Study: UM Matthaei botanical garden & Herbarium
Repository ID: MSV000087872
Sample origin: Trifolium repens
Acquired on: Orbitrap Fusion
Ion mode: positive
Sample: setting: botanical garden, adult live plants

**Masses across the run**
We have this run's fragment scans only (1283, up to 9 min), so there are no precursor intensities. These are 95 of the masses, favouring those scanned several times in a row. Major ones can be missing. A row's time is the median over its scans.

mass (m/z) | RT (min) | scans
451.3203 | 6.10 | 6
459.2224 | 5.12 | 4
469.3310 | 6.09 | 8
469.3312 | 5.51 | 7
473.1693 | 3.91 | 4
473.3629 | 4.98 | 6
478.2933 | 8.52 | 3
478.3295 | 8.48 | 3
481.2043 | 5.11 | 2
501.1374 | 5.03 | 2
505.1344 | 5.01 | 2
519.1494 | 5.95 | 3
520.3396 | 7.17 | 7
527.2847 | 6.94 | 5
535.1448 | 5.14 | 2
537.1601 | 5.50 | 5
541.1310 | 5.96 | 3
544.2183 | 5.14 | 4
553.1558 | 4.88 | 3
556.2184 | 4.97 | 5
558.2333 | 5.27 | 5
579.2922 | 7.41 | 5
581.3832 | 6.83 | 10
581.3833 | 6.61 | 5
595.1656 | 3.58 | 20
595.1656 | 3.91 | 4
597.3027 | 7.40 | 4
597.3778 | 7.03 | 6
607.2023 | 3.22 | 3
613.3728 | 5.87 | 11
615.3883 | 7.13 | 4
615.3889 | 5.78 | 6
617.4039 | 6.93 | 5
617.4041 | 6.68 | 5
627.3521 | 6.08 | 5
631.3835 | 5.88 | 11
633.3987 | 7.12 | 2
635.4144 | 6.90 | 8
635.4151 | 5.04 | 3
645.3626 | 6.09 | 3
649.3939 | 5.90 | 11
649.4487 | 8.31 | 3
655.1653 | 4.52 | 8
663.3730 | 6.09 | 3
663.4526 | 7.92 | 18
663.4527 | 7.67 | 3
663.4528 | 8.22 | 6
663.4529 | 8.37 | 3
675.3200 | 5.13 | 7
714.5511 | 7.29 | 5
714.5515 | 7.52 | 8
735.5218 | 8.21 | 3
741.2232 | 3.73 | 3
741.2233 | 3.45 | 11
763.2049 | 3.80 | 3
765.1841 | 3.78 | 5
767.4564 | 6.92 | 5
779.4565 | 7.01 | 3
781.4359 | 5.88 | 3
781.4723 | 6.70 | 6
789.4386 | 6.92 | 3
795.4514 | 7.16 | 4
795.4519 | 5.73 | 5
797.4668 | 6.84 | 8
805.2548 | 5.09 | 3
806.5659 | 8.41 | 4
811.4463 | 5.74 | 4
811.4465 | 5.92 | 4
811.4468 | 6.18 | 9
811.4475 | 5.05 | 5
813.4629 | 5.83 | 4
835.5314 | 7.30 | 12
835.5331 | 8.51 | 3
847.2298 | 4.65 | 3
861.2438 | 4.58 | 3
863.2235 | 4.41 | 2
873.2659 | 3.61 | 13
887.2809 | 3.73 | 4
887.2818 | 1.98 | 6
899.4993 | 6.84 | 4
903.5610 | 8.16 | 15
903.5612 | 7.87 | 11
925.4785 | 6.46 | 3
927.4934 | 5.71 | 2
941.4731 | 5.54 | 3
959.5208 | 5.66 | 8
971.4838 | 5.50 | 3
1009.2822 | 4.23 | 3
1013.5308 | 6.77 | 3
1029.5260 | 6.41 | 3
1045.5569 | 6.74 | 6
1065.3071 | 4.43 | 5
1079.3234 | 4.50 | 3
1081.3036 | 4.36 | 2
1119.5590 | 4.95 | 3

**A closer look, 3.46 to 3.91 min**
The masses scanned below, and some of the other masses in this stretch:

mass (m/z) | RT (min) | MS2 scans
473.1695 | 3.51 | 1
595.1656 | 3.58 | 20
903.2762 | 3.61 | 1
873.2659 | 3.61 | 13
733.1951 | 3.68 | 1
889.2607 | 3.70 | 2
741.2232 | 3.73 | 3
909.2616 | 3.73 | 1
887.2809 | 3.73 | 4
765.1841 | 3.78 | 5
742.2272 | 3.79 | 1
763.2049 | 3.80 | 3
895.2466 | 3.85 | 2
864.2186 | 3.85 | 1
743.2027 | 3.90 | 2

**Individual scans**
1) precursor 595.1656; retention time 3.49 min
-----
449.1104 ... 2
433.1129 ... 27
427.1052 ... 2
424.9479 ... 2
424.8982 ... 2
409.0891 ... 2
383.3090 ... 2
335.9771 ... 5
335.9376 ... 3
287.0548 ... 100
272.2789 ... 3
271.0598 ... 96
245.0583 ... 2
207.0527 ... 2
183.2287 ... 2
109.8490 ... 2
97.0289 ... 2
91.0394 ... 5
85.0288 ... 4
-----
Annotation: The ion is C27H31O15+. Confidence 1.00. Class: Flavonoids.
Peak assignments: 433.1129 = C21H21O10+ (loss of C6H10O5) | 287.0548 = C15H11O6+ | 271.0598 = C15H11O5+ | 91.0394 = C3H7O3+ | 85.0288 = C4H5O2+

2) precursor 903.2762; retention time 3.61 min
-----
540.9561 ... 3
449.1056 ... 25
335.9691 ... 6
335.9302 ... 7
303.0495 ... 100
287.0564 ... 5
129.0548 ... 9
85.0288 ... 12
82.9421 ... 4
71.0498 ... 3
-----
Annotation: [M+H]+ of C39H50O24: CC1OC(OCC2OC(Oc3c(-c4ccc(O)cc4)oc4cc(OC5OC(CO)C(O)C(O)C5OC5OC(C)C(O)C(O)C5O)cc(O)c4c3=O)C(O)C(O)C2O)C(O)C(O)C1O, or an isomer much like it. Confidence 0.95. Class: Flavonoids.
Peak assignments: 303.0495 = C15H11O7+ | 287.0564 = C15H11O6+ | 129.0548 = C6H9O3+ | 85.0288 = C4H5O2+

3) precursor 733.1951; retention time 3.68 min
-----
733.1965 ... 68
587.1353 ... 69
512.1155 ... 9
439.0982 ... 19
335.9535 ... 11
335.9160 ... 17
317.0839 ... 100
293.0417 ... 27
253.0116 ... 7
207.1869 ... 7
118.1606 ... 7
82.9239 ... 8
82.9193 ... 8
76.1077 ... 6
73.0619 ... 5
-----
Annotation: The ion is C32H38NaO18+. Confidence 0.98.
Peak assignments: 733.1965 = precursor | 587.1353 = C26H28NaO14+ (loss of C6H10O4) | 439.0982 = C21H20NaO9+ | 317.0839 = C11H18NaO9+ | 293.0417 = C15H10NaO5+

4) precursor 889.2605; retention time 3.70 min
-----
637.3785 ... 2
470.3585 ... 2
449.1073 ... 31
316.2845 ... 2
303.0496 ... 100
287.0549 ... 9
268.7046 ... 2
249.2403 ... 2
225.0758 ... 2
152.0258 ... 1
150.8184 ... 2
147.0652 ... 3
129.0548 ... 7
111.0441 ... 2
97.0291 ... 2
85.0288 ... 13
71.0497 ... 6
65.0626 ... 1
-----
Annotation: [M+H]+ of C38H48O24; a weak lead is CC1OC(OCC2OC(Oc3c(-c4ccc(O)c(O)c4)oc4cc(OC5OC(C)C(O)C(O)C5O)cc(O)c4c3=O)C(OC3OCC(O)C(O)C3O)C(O)C2O)C(O)C(O)C1O or something close to it. Confidence 0.52. Class: Flavonoids.
Peak assignments: 449.1073 = C21H21O11+ | 303.0496 = C15H11O7+ | 287.0549 = C15H11O6+ | 129.0548 = C6H9O3+ | 85.0288 = C4H5O2+ | 71.0497 = C4H7O+

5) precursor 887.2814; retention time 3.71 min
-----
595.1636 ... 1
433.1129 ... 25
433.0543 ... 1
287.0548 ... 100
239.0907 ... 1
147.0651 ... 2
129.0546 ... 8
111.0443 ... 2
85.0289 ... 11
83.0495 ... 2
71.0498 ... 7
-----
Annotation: [M+H]+ of C39H50O23; a weak lead is Astrasikokioside I, CC1OC(OCC2OC(Oc3c(-c4ccc(O)cc4)oc4cc(OC5OC(C)C(O)C(O)C5O)cc(O)c4c3=O)C(OC3OC(C)C(O)C(O)C3O)C(O)C2O)C(O)C(O)C1O or something close to it. Confidence 0.53. Class: Flavonoids.
Peak assignments: 433.1129 = C21H21O10+ | 287.0548 = C15H11O6+ | 129.0546 = C6H9O3+ | 85.0289 = C4H5O2+ | 71.0498 = C4H7O+
Chance of each structure for C39H50O23 [M+H]+: 0.27 Astrasikokioside I, CC1OC(OCC2OC(Oc3c(-c4ccc(O)cc4)oc4cc(OC5OC(C)C(O)C(O)C5O)cc(O)c4c3=O)C(OC3OC(C)C(O)C(O)C3O)C(O)C2O)C(O)C(O)C1O | 0.07 Kaempferol 3-isorhamninoside-7-rhamnoside, CC1OC(Oc2cc(O)c3c(=O)c(OC4OC(COC5OC(C)C(OC6OC(C)C(O)C(O)C6O)C(O)C5O)C(O)C(O)C4O)c(-c4ccc(O)cc4)oc3c2)C(O)C(O)C1O | 0.04 CC1OC(Oc2cc(O)c3c(=O)c(OC4OC(COC5OC(C)C(O)C(O)C5OC5OC(C)C(O)C(O)C5O)C(O)C(O)C4O)c(-c4ccc(O)cc4)oc3c2)C(O)C(O)C1O | 0.62 not listed

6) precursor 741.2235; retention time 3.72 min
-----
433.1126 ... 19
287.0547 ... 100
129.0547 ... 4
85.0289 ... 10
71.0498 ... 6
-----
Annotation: Ion C33H41O19+, likely [M+H]+ of C33H40O19; structure open. Confidence 1.00. Class: Flavonoids.
Peak assignments: 433.1126 = C21H21O10+ | 287.0547 = C15H11O6+ | 129.0547 = C6H9O3+ | 85.0289 = C4H5O2+ | 71.0498 = C4H7O+
Chance of each structure for C33H40O19 [M+H]+: 0.16 Kaempferol-3-Glucoside-2''-Rhamnoside-7-Rhamnoside, CC1OC(Oc2cc(O)c3c(=O)c(OC4OC(CO)C(O)C(O)C4OC4OC(C)C(O)C(O)C4O)c(-c4ccc(O)cc4)oc3c2)C(O)C(O)C1O | 0.10 CC1OC(Oc2cc(O)c3c(=O)c(OC4OC(C)C(O)C(O)C4OC4OC(CO)C(O)C(O)C4O)c(-c4ccc(O)cc4)oc3c2)C(O)C(O)C1O | 0.09 CC1OC(Oc2c(-c3ccc(O)cc3)oc3cc(OC4OC(CO)C(O)C(O)C4OC4OC(C)C(O)C(O)C4O)cc(O)c3c2=O)C(O)C(O)C1O | 0.08 CC1OC(Oc2cc(O)c3c(=O)c(OC4OC(C)C(OC5OC(CO)C(O)C(O)C5O)C(O)C4O)c(-c4ccc(O)cc4)oc3c2)C(O)C(O)C1O | 0.57 not listed

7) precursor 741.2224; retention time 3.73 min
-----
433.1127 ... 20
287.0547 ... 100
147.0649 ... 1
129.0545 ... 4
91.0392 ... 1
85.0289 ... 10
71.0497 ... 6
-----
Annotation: Ion C33H41O19+, likely [M+H]+ of C33H40O19; structure open. Confidence 1.00. Class: Flavonoids.
Peak assignments: 433.1127 = C21H21O10+ | 287.0547 = C15H11O6+ | 129.0545 = C6H9O3+ | 85.0289 = C4H5O2+ | 71.0497 = C4H7O+
Chance of each structure for C33H40O19 [M+H]+: 0.16 Kaempferol-3-Glucoside-2''-Rhamnoside-7-Rhamnoside, CC1OC(Oc2cc(O)c3c(=O)c(OC4OC(CO)C(O)C(O)C4OC4OC(C)C(O)C(O)C4O)c(-c4ccc(O)cc4)oc3c2)C(O)C(O)C1O | 0.10 CC1OC(Oc2cc(O)c3c(=O)c(OC4OC(C)C(O)C(O)C4OC4OC(CO)C(O)C(O)C4O)c(-c4ccc(O)cc4)oc3c2)C(O)C(O)C1O | 0.09 CC1OC(Oc2c(-c3ccc(O)cc3)oc3cc(OC4OC(CO)C(O)C(O)C4OC4OC(C)C(O)C(O)C4O)cc(O)c3c2=O)C(O)C(O)C1O | 0.08 CC1OC(Oc2cc(O)c3c(=O)c(OC4OC(C)C(OC5OC(CO)C(O)C(O)C5O)C(O)C4O)c(-c4ccc(O)cc4)oc3c2)C(O)C(O)C1O | 0.57 not listed

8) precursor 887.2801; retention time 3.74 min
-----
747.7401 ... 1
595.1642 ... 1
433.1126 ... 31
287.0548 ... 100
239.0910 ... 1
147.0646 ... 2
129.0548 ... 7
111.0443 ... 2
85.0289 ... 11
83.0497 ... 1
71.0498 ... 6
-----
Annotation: [M+H]+ of C39H50O23; a weak lead is Astrasikokioside I, CC1OC(OCC2OC(Oc3c(-c4ccc(O)cc4)oc4cc(OC5OC(C)C(O)C(O)C5O)cc(O)c4c3=O)C(OC3OC(C)C(O)C(O)C3O)C(O)C2O)C(O)C(O)C1O or something close to it. Confidence 0.53. Class: Flavonoids.
Peak assignments: 433.1126 = C21H21O10+ | 287.0548 = C15H11O6+ | 129.0548 = C6H9O3+ | 85.0289 = C4H5O2+ | 71.0498 = C4H7O+
Chance of each structure for C39H50O23 [M+H]+: 0.27 Astrasikokioside I, CC1OC(OCC2OC(Oc3c(-c4ccc(O)cc4)oc4cc(OC5OC(C)C(O)C(O)C5O)cc(O)c4c3=O)C(OC3OC(C)C(O)C(O)C3O)C(O)C2O)C(O)C(O)C1O | 0.07 Kaempferol 3-isorhamninoside-7-rhamnoside, CC1OC(Oc2cc(O)c3c(=O)c(OC4OC(COC5OC(C)C(OC6OC(C)C(O)C(O)C6O)C(O)C5O)C(O)C(O)C4O)c(-c4ccc(O)cc4)oc3c2)C(O)C(O)C1O | 0.04 CC1OC(Oc2cc(O)c3c(=O)c(OC4OC(COC5OC(C)C(O)C(O)C5OC5OC(C)C(O)C(O)C5O)C(O)C(O)C4O)c(-c4ccc(O)cc4)oc3c2)C(O)C(O)C1O | 0.62 not listed

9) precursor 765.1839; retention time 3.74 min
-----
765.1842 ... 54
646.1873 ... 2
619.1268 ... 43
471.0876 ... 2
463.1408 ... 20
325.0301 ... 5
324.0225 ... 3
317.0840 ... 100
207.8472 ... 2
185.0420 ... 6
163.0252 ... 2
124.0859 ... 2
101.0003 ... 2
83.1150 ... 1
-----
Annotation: [M+Na]+ of C32H38O20; probably quercetin 3-(2G-xylosylrutinoside), CC1OC(OCC2OC(Oc3c(-c4ccc(O)c(O)c4)oc4cc(O)cc(O)c4c3=O)C(OC3OCC(O)C(O)C3O)C(O)C2O)C(O)C(O)C1O or a near isomer. Confidence 0.88. Class: Flavonoids.
Peak assignments: 765.1842 = precursor | 619.1268 = C26H28NaO16+ (loss of C6H10O4) | 317.0840 = C11H18NaO9+ | 185.0420 = C6H10NaO5+

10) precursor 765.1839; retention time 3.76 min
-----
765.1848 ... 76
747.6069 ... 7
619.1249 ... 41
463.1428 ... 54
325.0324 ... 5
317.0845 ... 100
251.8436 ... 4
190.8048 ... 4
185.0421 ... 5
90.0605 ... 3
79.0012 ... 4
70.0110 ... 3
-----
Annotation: [M+Na]+ of C32H38O20; probably quercetin 3-(2G-xylosylrutinoside), CC1OC(OCC2OC(Oc3c(-c4ccc(O)c(O)c4)oc4cc(O)cc(O)c4c3=O)C(OC3OCC(O)C(O)C3O)C(O)C2O)C(O)C(O)C1O or a near isomer. Confidence 0.87. Class: Flavonoids.
Peak assignments: 765.1848 = precursor | 619.1249 = C26H28NaO16+ (loss of C6H10O4) | 325.0324 = C15H10NaO7+ | 317.0845 = C11H18NaO9+ | 185.0421 = C6H10NaO5+

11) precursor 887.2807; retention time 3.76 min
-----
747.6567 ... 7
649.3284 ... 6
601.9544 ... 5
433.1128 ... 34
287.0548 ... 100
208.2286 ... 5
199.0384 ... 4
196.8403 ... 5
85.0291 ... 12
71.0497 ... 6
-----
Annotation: [M+H]+ of C39H50O23; a weak lead is Astrasikokioside I, CC1OC(OCC2OC(Oc3c(-c4ccc(O)cc4)oc4cc(OC5OC(C)C(O)C(O)C5O)cc(O)c4c3=O)C(OC3OC(C)C(O)C(O)C3O)C(O)C2O)C(O)C(O)C1O or something close to it. Confidence 0.53. Class: Flavonoids.
Peak assignments: 433.1128 = C21H21O10+ | 287.0548 = C15H11O6+ | 199.0384 = C12H7O3+ | 85.0291 = C4H5O2+ | 71.0497 = C4H7O+
Chance of each structure for C39H50O23 [M+H]+: 0.27 Astrasikokioside I, CC1OC(OCC2OC(Oc3c(-c4ccc(O)cc4)oc4cc(OC5OC(C)C(O)C(O)C5O)cc(O)c4c3=O)C(OC3OC(C)C(O)C(O)C3O)C(O)C2O)C(O)C(O)C1O | 0.07 Kaempferol 3-isorhamninoside-7-rhamnoside, CC1OC(Oc2cc(O)c3c(=O)c(OC4OC(COC5OC(C)C(OC6OC(C)C(O)C(O)C6O)C(O)C5O)C(O)C(O)C4O)c(-c4ccc(O)cc4)oc3c2)C(O)C(O)C1O | 0.04 CC1OC(Oc2cc(O)c3c(=O)c(OC4OC(COC5OC(C)C(O)C(O)C5OC5OC(C)C(O)C(O)C5O)C(O)C(O)C4O)c(-c4ccc(O)cc4)oc3c2)C(O)C(O)C1O | 0.62 not listed

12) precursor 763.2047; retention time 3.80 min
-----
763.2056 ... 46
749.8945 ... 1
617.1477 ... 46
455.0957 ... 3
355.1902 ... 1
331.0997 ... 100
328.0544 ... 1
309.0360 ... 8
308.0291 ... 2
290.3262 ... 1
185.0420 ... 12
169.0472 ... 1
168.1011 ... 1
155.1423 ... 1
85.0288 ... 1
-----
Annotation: Comes out with scan 6, and together they fit one molecule, C33H40O19, as [M+H]+ there and [M+Na]+ here. [M+Na]+ of C33H40O19; a weak lead is CC1OC(Oc2c(-c3ccc(O)cc3)oc3cc(OC4OC(CO)C(O)C(O)C4OC4OC(C)C(O)C(O)C4O)cc(O)c3c2=O)C(O)C(O)C1O or something close to it. Confidence 0.53. Class: Flavonoids.
Peak assignments: 763.2056 = precursor | 617.1477 = C27H30NaO15+ (loss of C6H10O4) | 331.0997 = C12H20NaO9+ | 309.0360 = C15H10NaO6+ | 185.0420 = C6H10NaO5+
Chance of each structure for C33H40O19 [M+Na]+: 0.30 CC1OC(Oc2c(-c3ccc(O)cc3)oc3cc(OC4OC(CO)C(O)C(O)C4OC4OC(C)C(O)C(O)C4O)cc(O)c3c2=O)C(O)C(O)C1O | 0.23 Kaempferol-3-Glucoside-2''-Rhamnoside-7-Rhamnoside, CC1OC(Oc2cc(O)c3c(=O)c(OC4OC(CO)C(O)C(O)C4OC4OC(C)C(O)C(O)C4O)c(-c4ccc(O)cc4)oc3c2)C(O)C(O)C1O | 0.19 Kaempferol-3-O-robinoside-7-O-rhamnoside, CC1OC(OCC2OC(Oc3c(-c4ccc(O)cc4)oc4cc(OC5OC(C)C(O)C(O)C5O)cc(O)c4c3=O)C(O)C(O)C2O)C(O)C(O)C1O | 0.28 not listed

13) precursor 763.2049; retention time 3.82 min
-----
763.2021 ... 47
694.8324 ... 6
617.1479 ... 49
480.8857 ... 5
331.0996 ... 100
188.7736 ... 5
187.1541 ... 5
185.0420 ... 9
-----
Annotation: Comes out with scan 6, and together they fit one molecule, C33H40O19, as [M+H]+ there and [M+Na]+ here. [M+Na]+ of C33H40O19; a weak lead is CC1OC(Oc2c(-c3ccc(O)cc3)oc3cc(OC4OC(CO)C(O)C(O)C4OC4OC(C)C(O)C(O)C4O)cc(O)c3c2=O)C(O)C(O)C1O or something close to it. Confidence 0.53. Class: Flavonoids.
Peak assignments: 763.2021 = precursor | 617.1479 = C27H30NaO15+ (loss of C6H10O4) | 331.0996 = C12H20NaO9+ | 185.0420 = C6H10NaO5+
Chance of each structure for C33H40O19 [M+Na]+: 0.29 CC1OC(Oc2c(-c3ccc(O)cc3)oc3cc(OC4OC(CO)C(O)C(O)C4OC4OC(C)C(O)C(O)C4O)cc(O)c3c2=O)C(O)C(O)C1O | 0.23 Kaempferol-3-Glucoside-2''-Rhamnoside-7-Rhamnoside, CC1OC(Oc2cc(O)c3c(=O)c(OC4OC(CO)C(O)C(O)C4OC4OC(C)C(O)C(O)C4O)c(-c4ccc(O)cc4)oc3c2)C(O)C(O)C1O | 0.19 Kaempferol-3-O-robinoside-7-O-rhamnoside, CC1OC(OCC2OC(Oc3c(-c4ccc(O)cc4)oc4cc(OC5OC(C)C(O)C(O)C5O)cc(O)c4c3=O)C(O)C(O)C2O)C(O)C(O)C1O | 0.29 not listed

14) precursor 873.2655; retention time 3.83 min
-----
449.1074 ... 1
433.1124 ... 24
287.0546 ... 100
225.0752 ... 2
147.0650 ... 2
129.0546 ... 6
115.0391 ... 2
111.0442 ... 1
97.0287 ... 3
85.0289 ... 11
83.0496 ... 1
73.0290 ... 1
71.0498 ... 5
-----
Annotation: The ion is C38H49O23+. Confidence 1.00. Class: Flavonoids.
Peak assignments: 433.1124 = C21H21O10+ | 287.0546 = C15H11O6+ | 129.0546 = C6H9O3+ | 85.0289 = C4H5O2+ | 71.0498 = C4H7O+

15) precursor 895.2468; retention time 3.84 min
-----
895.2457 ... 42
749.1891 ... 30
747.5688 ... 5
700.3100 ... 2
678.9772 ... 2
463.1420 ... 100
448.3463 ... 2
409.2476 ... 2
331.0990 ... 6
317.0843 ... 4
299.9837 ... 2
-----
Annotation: Ion C38H48NaO23+, likely [M+Na]+ of C38H48O23; structure open. Confidence 0.99. Class: Flavonoids.
Peak assignments: 895.2457 = precursor | 749.1891 = C32H38NaO19+ (loss of C6H10O4) | 463.1420 = C17H28NaO13+ | 331.0990 = C12H20NaO9+ | 317.0843 = C11H18NaO9+
Chance of each structure for C38H48O23 [M+Na]+: 0.15 CC1OC(OCC2OC(Oc3c(-c4ccc(O)cc4)oc4cc(OC5OC(C)C(O)C(O)C5O)cc(O)c4c3=O)C(OC3OCC(O)C(O)C3O)C(O)C2O)C(O)C(O)C1O (in silico) | 0.07 CC1OC(OCC2OC(Oc3c(-c4ccc(O)cc4)oc4cc(OC5OC(C)C(O)C(O)C5O)cc(O)c4c3=O)C(OC3OCC(O)(CO)C3O)C(O)C2O)C(O)C(O)C1O | 0.78 not listed

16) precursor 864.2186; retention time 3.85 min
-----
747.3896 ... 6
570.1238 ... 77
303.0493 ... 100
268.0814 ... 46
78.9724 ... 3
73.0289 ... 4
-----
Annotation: Tentative composition C38H42NO22+. Confidence 0.87. Class: Flavonoids.
Peak assignments: 570.1238 = C27H24NO13+ | 303.0493 = C15H11O7+ | 268.0814 = C12H14NO6+ | 73.0289 = C3H5O2+
Chance of each structure for C38H41NO22 [M+H]+: 0.42 O=C(OCC1OC(Oc2cc(-c3oc4cc(O)cc(O)c4c(=O)c3OC3OC(CO)C(O)C(O)C3OC3OCC(O)C(O)C3O)ccc2O)C(O)C(O)C1O)c1cccnc1 | 0.58 not listed

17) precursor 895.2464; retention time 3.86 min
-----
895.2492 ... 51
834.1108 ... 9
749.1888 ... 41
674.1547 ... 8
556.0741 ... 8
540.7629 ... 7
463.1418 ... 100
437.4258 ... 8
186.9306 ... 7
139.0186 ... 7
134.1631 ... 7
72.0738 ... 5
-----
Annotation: Tentative composition C38H48NaO23+. Confidence 0.63.
Peak assignments: 895.2492 = precursor | 749.1888 = C32H38NaO19+ (loss of C6H10O4) | 463.1418 = C17H28NaO13+
Chance of each structure for C38H48O23 [M+Na]+: 0.06 CC1OC(OCC2OC(Oc3c(-c4ccc(O)cc4)oc4cc(OC5OC(C)C(O)C(O)C5O)cc(O)c4c3=O)C(OC3OCC(O)(CO)C3O)C(O)C2O)C(O)C(O)C1O | 0.05 CC1OC(Oc2ccc(-c3oc4cc(O)cc(O)c4c(=O)c3OC3OC(COC4OCC(O)C(O)C4O)C(O)C(O)C3OC3OC(C)C(O)C(O)C3O)cc2)C(O)C(O)C1O (in silico) | 0.89 not listed

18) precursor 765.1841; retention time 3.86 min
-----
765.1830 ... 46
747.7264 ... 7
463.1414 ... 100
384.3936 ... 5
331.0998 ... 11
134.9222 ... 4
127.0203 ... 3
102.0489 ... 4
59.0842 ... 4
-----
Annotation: Ion C32H38NaO20+, likely [M+Na]+ of C32H38O20; structure open. Confidence 0.74. Class: Flavonoids.
Peak assignments: 765.1830 = precursor | 331.0998 = C12H20NaO9+
Chance of each structure for C32H38O20 [M+Na]+: 0.14 CC1OC(OCC2OC(Oc3c(-c4ccc(O)c(O)c4)oc4cc(O)cc(O)c4c3=O)C(OC3OCC(O)(CO)C3O)C(O)C2O)C(O)C(O)C1O | 0.08 Helicianeoide B, CC1OC(Oc2c(-c3ccc(O)c(O)c3)oc3cc(O)cc(O)c3c2=O)C(OC2OC(COC3OCC(O)C(O)C3O)C(O)C(O)C2O)C(O)C1O | 0.07 CC1OC(OCC2OC(Oc3c(-c4ccc(O)c(O)c4)oc4cc(O)cc(O)c4c3=O)C(O)C(OC3OCC(O)(CO)C3O)C2O)C(O)C(O)C1O | 0.06 CC1OC(OCC2OC(Oc3c(-c4ccc(O)c(O)c4)oc4cc(O)cc(O)c4c3=O)C(O)C(OC3OCC(O)C(O)C3O)C2O)C(O)C(O)C1O | 0.65 not listed

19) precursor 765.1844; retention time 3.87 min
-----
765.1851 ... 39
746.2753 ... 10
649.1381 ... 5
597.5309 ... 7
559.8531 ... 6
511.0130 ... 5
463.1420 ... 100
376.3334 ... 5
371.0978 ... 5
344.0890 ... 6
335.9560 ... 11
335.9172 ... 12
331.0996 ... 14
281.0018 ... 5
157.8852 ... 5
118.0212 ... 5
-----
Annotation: Ion C32H38NaO20+, likely [M+Na]+ of C32H38O20; structure open. Confidence 0.77. Class: Flavonoids.
Peak assignments: 765.1851 = precursor | 463.1420 = C17H28NaO13+ | 371.0978 = C16H19O10+ | 331.0996 = C12H20NaO9+
Chance of each structure for C32H38O20 [M+Na]+: 0.12 Helicianeoide B, CC1OC(Oc2c(-c3ccc(O)c(O)c3)oc3cc(O)cc(O)c3c2=O)C(OC2OC(COC3OCC(O)C(O)C3O)C(O)C(O)C2O)C(O)C1O | 0.07 CC1OC(OCC2OC(Oc3c(-c4ccc(O)c(O)c4)oc4cc(O)cc(O)c4c3=O)C(OC3OCC(O)(CO)C3O)C(O)C2O)C(O)C(O)C1O | 0.06 CC1OC(OCC2OC(Oc3c(-c4ccc(O)c(O)c4)oc4cc(O)cc(O)c4c3=O)C(O)C(OC3OCC(O)(CO)C3O)C2O)C(O)C(O)C1O | 0.05 CC1OC(Oc2c(-c3ccc(O)c(O)c3)oc3cc(O)cc(O)c3c2=O)C(OC2OC(CO)C(O)C(O)C2O)C(OC2OCC(O)C(O)C2O)C1O | 0.70 not listed

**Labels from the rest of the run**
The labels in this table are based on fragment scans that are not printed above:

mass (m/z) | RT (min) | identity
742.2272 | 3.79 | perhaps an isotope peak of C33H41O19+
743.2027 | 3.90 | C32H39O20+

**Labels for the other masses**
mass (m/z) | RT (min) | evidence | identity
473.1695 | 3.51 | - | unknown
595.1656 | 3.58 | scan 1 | C27H31O15+
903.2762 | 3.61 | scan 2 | CC1OC(OCC2OC(Oc3c(-c4ccc(O)cc4)oc4cc(OC5OC(CO)C(O)C(O)C5OC5OC(C)C(O)C(O)C5O)cc(O)c4c3=O)C(O)C(O)C2O)C(O)C(O)C1O or an isomer, C39H50O24 [M+H]+
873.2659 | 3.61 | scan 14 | C38H49O23+
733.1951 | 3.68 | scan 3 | C32H38NaO18+
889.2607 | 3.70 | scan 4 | tentatively CC1OC(OCC2OC(Oc3c(-c4ccc(O)c(O)c4)oc4cc(OC5OC(C)C(O)C(O)C5O)cc(O)c4c3=O)C(OC3OCC(O)C(O)C3O)C(O)C2O)C(O)C(O)C1O or an isomer, C38H48O24 [M+H]+
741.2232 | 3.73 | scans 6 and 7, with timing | probably [M+H]+ of the molecule that gives 763.2049 (C33H40O19)
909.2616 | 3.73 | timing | probably [M+Na]+ of the molecule that gives 887.2809 (tentatively Astrasikokioside I or an isomer)
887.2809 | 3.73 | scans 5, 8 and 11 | tentatively Astrasikokioside I or an isomer, C39H50O23 [M+H]+
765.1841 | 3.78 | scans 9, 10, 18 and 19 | likely quercetin 3-(2G-xylosylrutinoside) or an isomer, C32H38O20 [M+Na]+
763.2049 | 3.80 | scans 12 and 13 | tentatively CC1OC(Oc2c(-c3ccc(O)cc3)oc3cc(OC4OC(CO)C(O)C(O)C4OC4OC(C)C(O)C(O)C4O)cc(O)c3c2=O)C(O)C(O)C1O or an isomer, C33H40O19 [M+Na]+
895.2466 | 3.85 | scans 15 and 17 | probably C38H48O23 [M+Na]+
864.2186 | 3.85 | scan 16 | tentatively C38H42NO22+

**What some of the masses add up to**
- At 3.73 min, 2 masses probably come from one molecule, tentatively Astrasikokioside I or an isomer (C39H50O23): 887.2809 [M+H]+ and 909.2616 [M+Na]+.
- At 3.80 min, 2 masses probably come from one molecule, tentatively CC1OC(Oc2c(-c3ccc(O)cc3)oc3cc(OC4OC(CO)C(O)C(O)C4OC4OC(C)C(O)C(O)C4O)cc(O)c3c2=O)C(O)C(O)C1O or an isomer (C33H40O19): 763.2049 [M+Na]+ and 741.2232 [M+H]+.